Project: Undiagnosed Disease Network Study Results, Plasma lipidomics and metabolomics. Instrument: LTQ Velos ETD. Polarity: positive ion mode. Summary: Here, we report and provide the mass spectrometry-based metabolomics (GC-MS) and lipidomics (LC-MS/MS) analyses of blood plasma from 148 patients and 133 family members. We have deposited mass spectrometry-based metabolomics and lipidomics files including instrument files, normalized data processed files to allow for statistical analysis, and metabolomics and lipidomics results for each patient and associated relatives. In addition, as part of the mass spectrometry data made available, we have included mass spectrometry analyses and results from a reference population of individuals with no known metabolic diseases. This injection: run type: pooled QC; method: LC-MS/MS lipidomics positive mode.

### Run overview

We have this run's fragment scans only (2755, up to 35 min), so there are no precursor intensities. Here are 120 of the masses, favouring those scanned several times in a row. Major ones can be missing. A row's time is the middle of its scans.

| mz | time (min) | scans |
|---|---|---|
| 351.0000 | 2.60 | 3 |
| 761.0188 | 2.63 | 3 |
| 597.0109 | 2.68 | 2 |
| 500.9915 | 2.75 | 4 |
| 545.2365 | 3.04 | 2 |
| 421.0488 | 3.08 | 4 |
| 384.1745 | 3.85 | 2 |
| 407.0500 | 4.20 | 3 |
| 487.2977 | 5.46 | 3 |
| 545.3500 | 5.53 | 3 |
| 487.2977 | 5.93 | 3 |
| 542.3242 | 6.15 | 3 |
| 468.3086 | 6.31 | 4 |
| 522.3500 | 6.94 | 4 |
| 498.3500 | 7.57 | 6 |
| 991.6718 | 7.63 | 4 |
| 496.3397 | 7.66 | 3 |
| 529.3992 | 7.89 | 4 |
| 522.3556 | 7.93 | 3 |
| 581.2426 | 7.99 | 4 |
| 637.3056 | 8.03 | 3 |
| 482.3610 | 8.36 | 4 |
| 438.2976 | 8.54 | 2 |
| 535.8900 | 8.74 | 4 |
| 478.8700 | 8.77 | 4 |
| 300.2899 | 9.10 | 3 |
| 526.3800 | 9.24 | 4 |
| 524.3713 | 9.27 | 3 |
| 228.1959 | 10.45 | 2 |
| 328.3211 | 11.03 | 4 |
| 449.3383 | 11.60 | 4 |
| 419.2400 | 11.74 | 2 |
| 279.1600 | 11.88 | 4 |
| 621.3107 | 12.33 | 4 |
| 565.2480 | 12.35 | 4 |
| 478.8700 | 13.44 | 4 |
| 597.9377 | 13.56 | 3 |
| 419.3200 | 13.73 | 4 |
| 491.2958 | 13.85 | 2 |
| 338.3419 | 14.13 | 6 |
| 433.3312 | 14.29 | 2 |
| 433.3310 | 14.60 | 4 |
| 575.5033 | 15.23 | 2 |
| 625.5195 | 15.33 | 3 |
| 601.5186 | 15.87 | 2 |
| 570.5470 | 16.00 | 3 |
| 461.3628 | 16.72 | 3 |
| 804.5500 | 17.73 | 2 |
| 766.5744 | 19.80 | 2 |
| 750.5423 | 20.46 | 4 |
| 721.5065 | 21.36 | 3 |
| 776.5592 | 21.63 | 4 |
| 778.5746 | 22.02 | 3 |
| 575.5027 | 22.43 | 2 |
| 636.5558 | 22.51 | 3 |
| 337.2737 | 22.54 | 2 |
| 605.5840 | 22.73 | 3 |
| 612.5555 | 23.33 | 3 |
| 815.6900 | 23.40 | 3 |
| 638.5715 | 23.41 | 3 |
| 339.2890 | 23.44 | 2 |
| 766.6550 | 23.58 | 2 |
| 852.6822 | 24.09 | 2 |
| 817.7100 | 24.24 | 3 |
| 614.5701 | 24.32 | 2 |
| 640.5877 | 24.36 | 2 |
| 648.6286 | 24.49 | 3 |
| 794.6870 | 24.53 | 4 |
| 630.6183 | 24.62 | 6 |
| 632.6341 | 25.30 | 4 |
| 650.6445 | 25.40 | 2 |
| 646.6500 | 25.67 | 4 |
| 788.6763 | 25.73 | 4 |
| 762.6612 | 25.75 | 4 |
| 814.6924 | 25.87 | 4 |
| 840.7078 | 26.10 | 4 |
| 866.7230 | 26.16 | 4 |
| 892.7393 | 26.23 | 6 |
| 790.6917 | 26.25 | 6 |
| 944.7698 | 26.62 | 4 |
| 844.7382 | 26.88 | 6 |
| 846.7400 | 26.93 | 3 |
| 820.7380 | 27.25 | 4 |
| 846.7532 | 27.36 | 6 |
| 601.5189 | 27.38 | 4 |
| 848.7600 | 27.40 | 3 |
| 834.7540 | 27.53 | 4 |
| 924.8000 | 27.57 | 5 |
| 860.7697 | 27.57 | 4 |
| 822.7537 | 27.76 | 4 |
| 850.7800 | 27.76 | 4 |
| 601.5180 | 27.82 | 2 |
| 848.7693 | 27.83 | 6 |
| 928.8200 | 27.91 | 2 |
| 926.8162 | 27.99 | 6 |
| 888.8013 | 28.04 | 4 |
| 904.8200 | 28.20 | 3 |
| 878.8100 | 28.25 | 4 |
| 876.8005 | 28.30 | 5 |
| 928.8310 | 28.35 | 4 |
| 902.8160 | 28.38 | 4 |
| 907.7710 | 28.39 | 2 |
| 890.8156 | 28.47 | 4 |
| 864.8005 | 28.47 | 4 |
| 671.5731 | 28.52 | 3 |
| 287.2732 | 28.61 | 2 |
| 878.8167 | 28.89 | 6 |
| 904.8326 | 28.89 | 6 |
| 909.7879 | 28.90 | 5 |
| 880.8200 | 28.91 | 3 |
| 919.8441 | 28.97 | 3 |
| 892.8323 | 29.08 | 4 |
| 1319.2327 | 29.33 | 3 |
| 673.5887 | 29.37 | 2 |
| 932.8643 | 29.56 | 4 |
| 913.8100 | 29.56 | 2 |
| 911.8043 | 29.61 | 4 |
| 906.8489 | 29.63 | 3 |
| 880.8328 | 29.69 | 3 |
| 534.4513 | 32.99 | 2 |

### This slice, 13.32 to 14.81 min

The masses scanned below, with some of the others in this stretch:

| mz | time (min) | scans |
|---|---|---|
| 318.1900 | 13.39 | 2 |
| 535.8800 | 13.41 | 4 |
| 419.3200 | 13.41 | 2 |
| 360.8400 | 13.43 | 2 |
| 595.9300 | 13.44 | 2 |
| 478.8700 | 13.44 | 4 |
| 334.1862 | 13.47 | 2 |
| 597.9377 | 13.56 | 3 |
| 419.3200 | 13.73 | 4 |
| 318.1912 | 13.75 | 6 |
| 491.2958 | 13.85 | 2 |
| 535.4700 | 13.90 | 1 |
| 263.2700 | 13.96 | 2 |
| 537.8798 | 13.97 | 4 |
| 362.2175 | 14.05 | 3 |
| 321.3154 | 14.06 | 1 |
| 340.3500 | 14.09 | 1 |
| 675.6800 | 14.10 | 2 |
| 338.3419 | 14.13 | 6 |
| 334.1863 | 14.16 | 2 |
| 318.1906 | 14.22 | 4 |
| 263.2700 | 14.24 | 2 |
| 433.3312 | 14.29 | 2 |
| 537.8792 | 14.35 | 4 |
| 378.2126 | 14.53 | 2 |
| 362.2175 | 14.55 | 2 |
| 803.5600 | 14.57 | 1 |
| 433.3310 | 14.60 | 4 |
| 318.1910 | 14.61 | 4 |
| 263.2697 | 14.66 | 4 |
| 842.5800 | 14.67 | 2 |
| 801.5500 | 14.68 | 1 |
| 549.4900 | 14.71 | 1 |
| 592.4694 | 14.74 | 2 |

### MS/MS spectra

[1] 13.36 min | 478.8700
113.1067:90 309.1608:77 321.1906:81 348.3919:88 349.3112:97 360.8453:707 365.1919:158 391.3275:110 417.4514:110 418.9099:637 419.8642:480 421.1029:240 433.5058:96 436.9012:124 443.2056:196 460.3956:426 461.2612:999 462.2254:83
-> Likely inorganic or metal-containing ion. A better scan would help confirm this.

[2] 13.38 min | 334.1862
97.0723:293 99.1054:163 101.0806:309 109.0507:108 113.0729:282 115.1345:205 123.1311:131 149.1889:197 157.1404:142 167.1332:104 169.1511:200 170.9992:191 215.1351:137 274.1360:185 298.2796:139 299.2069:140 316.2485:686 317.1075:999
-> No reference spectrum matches. Formula: undetermined. Low-mass fragments fit 109.0507 C4H5N4+.

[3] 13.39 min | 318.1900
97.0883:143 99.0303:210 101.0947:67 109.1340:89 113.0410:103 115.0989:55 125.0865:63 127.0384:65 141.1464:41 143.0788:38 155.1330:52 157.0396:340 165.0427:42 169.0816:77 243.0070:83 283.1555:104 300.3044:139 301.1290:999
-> The ion is C15H28NO6+. A better scan would help confirm this. Much of the strong signal is not assigned to this ion.

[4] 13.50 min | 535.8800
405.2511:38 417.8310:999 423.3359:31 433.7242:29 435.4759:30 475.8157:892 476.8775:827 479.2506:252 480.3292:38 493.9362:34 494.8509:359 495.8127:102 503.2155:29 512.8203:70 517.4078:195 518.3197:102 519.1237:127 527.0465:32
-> Likely inorganic or metal-containing ion. A better scan would help confirm this.

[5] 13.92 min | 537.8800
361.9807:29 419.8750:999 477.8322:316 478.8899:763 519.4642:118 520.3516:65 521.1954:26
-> Likely inorganic or metal-containing ion.

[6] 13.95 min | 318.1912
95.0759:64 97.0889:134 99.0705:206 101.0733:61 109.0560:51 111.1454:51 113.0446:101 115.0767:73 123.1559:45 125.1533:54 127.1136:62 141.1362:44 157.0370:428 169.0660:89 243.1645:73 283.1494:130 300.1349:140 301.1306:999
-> The ion is C15H28NO6+. A better scan would help confirm this.

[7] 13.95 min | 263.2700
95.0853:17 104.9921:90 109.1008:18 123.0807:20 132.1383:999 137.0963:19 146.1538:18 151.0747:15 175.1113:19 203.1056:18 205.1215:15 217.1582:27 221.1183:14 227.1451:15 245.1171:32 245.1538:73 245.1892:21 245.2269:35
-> Best ion formula, uncertain: C14H35N2O2+.
Fragment ions: 132.1383 C7H18NO+ (C7H17NO lost)

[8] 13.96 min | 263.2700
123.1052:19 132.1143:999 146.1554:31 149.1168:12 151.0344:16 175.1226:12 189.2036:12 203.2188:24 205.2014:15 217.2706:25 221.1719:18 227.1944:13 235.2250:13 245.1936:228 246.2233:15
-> Best ion formula, uncertain: C14H35N2O2+. A better scan would help confirm this.

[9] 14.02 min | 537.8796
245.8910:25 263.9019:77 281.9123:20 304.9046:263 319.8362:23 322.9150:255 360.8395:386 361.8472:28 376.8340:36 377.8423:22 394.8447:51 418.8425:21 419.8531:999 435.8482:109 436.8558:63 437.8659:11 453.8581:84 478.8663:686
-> Likely inorganic or metal-containing ion.

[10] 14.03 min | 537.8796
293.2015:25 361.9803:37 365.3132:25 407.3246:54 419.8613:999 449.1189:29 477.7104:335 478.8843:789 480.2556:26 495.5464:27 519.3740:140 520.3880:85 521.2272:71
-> Likely inorganic or metal-containing ion. A better scan would help confirm this.

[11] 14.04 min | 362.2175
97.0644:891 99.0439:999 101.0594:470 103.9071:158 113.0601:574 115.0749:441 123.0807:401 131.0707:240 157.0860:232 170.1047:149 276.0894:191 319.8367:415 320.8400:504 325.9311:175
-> Ion C17H32NO7+, likely [M+NH4]+ of C17H28O7; structure open. A better scan would help confirm this.
Fragment ions: 157.0860 C8H13O3+; 131.0707 C6H11O3+; 123.0807 C8H11O+; 115.0749 C6H11O2+; 113.0601 C6H9O2+; 101.0594 C5H9O2+; 99.0439 C5H7O2+; 97.0644 C6H9O+

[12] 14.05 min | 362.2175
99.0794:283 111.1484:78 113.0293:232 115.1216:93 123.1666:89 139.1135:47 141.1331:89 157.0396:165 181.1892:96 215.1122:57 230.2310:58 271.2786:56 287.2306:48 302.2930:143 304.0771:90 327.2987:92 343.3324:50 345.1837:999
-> Best ion formula, uncertain: C17H32NO7+. A better scan would help confirm this.

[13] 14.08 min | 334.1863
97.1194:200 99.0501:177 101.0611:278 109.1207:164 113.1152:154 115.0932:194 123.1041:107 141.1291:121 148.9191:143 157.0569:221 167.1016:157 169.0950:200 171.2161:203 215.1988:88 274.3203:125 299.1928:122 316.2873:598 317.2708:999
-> Best ion formula, uncertain: C15H28NO7+. A better scan would help confirm this.

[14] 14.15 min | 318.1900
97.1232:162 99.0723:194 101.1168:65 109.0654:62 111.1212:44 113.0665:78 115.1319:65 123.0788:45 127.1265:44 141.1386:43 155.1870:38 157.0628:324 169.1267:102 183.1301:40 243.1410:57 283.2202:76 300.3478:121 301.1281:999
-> The ion is C15H28NO6+. A better scan would help confirm this. Much of the strong signal is not assigned to this ion.

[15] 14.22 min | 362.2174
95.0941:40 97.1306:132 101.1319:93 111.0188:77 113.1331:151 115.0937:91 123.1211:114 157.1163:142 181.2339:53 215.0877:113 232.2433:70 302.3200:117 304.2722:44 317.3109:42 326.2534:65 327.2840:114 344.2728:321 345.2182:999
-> The ion is C17H32NO7+. A better scan would help confirm this.

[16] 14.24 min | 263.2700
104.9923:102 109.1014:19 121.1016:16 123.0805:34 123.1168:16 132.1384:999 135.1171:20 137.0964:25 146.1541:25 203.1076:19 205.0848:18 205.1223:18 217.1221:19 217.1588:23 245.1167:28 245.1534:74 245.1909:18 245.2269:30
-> Best ion formula, uncertain: C14H35N2O2+.
Fragment ions: 132.1384 C7H18NO+ (C7H17NO lost)

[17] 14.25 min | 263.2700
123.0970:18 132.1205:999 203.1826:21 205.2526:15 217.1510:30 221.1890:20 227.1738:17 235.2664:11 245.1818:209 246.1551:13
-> Best ion formula, uncertain: C14H35N2O2+. A better scan would help confirm this. Much of the strong signal is not assigned to this ion.

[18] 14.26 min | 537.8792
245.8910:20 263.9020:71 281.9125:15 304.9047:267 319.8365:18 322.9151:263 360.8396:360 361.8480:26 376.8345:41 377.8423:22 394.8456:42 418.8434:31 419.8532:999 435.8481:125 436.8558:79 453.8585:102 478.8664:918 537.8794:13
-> Likely inorganic or metal-containing ion.

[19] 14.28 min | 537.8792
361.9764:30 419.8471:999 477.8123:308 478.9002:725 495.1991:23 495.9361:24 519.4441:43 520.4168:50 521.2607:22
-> Likely inorganic or metal-containing ion. A better scan would help confirm this.

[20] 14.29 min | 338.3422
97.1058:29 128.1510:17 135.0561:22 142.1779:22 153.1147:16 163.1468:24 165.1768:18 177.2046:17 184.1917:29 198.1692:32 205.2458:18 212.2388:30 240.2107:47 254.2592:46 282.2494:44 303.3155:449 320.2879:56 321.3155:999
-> Best ion formula, uncertain: C22H44NO+.
Fragment ions: 321.3155 C22H41O+ (NH3 lost)

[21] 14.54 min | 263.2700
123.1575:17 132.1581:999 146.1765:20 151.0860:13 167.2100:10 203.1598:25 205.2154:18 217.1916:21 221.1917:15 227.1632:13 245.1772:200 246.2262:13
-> Best ion formula, uncertain: C14H35N2O2+. A better scan would help confirm this. Much of the strong signal is not assigned to this ion.

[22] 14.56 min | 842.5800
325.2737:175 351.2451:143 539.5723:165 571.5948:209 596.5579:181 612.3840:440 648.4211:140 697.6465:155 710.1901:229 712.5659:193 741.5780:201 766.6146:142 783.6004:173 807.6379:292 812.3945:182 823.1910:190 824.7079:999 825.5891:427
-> Best ion formula, uncertain: C50H76N5O6+. This ion alone may not settle the call.

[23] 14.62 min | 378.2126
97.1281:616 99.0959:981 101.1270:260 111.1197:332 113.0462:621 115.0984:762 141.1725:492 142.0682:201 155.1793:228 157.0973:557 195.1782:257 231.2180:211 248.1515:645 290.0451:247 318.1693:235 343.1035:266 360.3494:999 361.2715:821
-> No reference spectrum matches. Formula: undetermined. Low-mass fragments fit 157.0973 C7H13N2O2+, 155.1793 C11H23+.

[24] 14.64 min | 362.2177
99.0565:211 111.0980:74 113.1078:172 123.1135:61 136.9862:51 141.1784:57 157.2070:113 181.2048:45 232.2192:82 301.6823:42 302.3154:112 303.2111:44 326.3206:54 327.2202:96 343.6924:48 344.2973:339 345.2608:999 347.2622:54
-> The ion is C17H32NO7+. A better scan would help confirm this.

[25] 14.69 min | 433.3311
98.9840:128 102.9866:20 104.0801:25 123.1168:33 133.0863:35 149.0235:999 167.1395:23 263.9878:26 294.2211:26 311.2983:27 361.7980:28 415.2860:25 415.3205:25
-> Ion C27H45O4+, likely [M+H]+ of C27H44O4; structure open. A better scan would help confirm this.
Fragment ions: 149.0235 C8H5O3+

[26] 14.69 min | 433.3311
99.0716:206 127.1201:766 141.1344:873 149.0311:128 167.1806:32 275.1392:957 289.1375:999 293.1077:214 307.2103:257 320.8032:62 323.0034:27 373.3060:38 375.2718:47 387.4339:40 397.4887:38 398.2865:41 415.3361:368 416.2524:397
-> Best ion formula, uncertain: C27H45O4+. A better scan would help confirm this. Much of the strong signal is not assigned to this ion.

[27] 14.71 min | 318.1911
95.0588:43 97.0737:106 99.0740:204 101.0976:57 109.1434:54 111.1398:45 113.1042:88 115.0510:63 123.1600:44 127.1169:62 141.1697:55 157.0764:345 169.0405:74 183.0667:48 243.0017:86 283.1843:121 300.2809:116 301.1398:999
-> The ion is C15H28NO6+. A better scan would help confirm this. Much of the strong signal is not assigned to this ion.

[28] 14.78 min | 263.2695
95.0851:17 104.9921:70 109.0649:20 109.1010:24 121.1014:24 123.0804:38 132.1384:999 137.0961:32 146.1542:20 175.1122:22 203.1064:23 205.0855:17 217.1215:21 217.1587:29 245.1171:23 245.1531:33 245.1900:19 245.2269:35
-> Best ion formula, uncertain: C14H35N2O2+.
Fragment ions: 132.1384 C7H18NO+ (C7H17NO lost)

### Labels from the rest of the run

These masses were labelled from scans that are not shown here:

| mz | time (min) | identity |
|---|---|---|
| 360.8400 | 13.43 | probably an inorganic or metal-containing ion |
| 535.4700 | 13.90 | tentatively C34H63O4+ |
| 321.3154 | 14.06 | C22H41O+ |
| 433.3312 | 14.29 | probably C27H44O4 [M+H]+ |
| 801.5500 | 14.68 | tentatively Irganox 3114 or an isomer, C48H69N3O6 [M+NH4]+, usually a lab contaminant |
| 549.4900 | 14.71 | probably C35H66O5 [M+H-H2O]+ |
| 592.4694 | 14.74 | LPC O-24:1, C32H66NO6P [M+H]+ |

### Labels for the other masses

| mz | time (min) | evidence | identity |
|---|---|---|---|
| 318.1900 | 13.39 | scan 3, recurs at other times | probably C15H28NO6+ (the spectrum may be mixed) (perhaps background, or a peak's tail) |
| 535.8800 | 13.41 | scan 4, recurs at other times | probably an inorganic or metal-containing ion (perhaps background, or a peak's tail) |
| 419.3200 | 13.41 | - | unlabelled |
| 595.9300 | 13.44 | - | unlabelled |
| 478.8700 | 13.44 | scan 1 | probably an inorganic or metal-containing ion |
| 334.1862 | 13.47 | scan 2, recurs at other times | unlabelled (perhaps background, or a peak's tail) |
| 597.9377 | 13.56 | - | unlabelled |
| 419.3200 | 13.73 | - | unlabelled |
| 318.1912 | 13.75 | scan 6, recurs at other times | probably C15H28NO6+ (perhaps background, or a peak's tail) |
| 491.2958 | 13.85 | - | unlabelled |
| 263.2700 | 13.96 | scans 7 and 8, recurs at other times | tentatively C14H35N2O2+ (perhaps background, or a peak's tail) |
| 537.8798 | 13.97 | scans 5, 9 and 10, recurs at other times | probably an inorganic or metal-containing ion (perhaps background, or a peak's tail) |
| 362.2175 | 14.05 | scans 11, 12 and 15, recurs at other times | probably C17H28O7 [M+NH4]+ (perhaps background, or a peak's tail) |
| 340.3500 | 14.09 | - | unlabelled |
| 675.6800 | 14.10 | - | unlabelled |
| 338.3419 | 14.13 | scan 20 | tentatively C22H44NO+ |
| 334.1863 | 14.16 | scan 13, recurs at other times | tentatively C15H28NO7+ (perhaps background, or a peak's tail) |
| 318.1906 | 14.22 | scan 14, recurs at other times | probably C15H28NO6+ (the spectrum may be mixed) (perhaps background, or a peak's tail) |
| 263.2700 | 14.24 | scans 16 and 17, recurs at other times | tentatively C14H35N2O2+ (perhaps background, or a peak's tail) |
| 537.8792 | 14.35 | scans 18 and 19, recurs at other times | probably an inorganic or metal-containing ion (perhaps background, or a peak's tail) |
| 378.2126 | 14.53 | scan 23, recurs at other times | unlabelled (perhaps background, or a peak's tail) |
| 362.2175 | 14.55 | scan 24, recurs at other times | probably C17H32NO7+ (perhaps background, or a peak's tail) |
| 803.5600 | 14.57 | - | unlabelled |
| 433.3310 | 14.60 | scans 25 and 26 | probably C27H44O4 [M+H]+ |
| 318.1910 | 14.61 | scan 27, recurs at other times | probably C15H28NO6+ (the spectrum may be mixed) (perhaps background, or a peak's tail) |
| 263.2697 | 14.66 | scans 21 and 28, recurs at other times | tentatively C14H35N2O2+ (the spectrum may be mixed) (perhaps background, or a peak's tail) |
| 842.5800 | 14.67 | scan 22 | tentatively C50H76N5O6+ |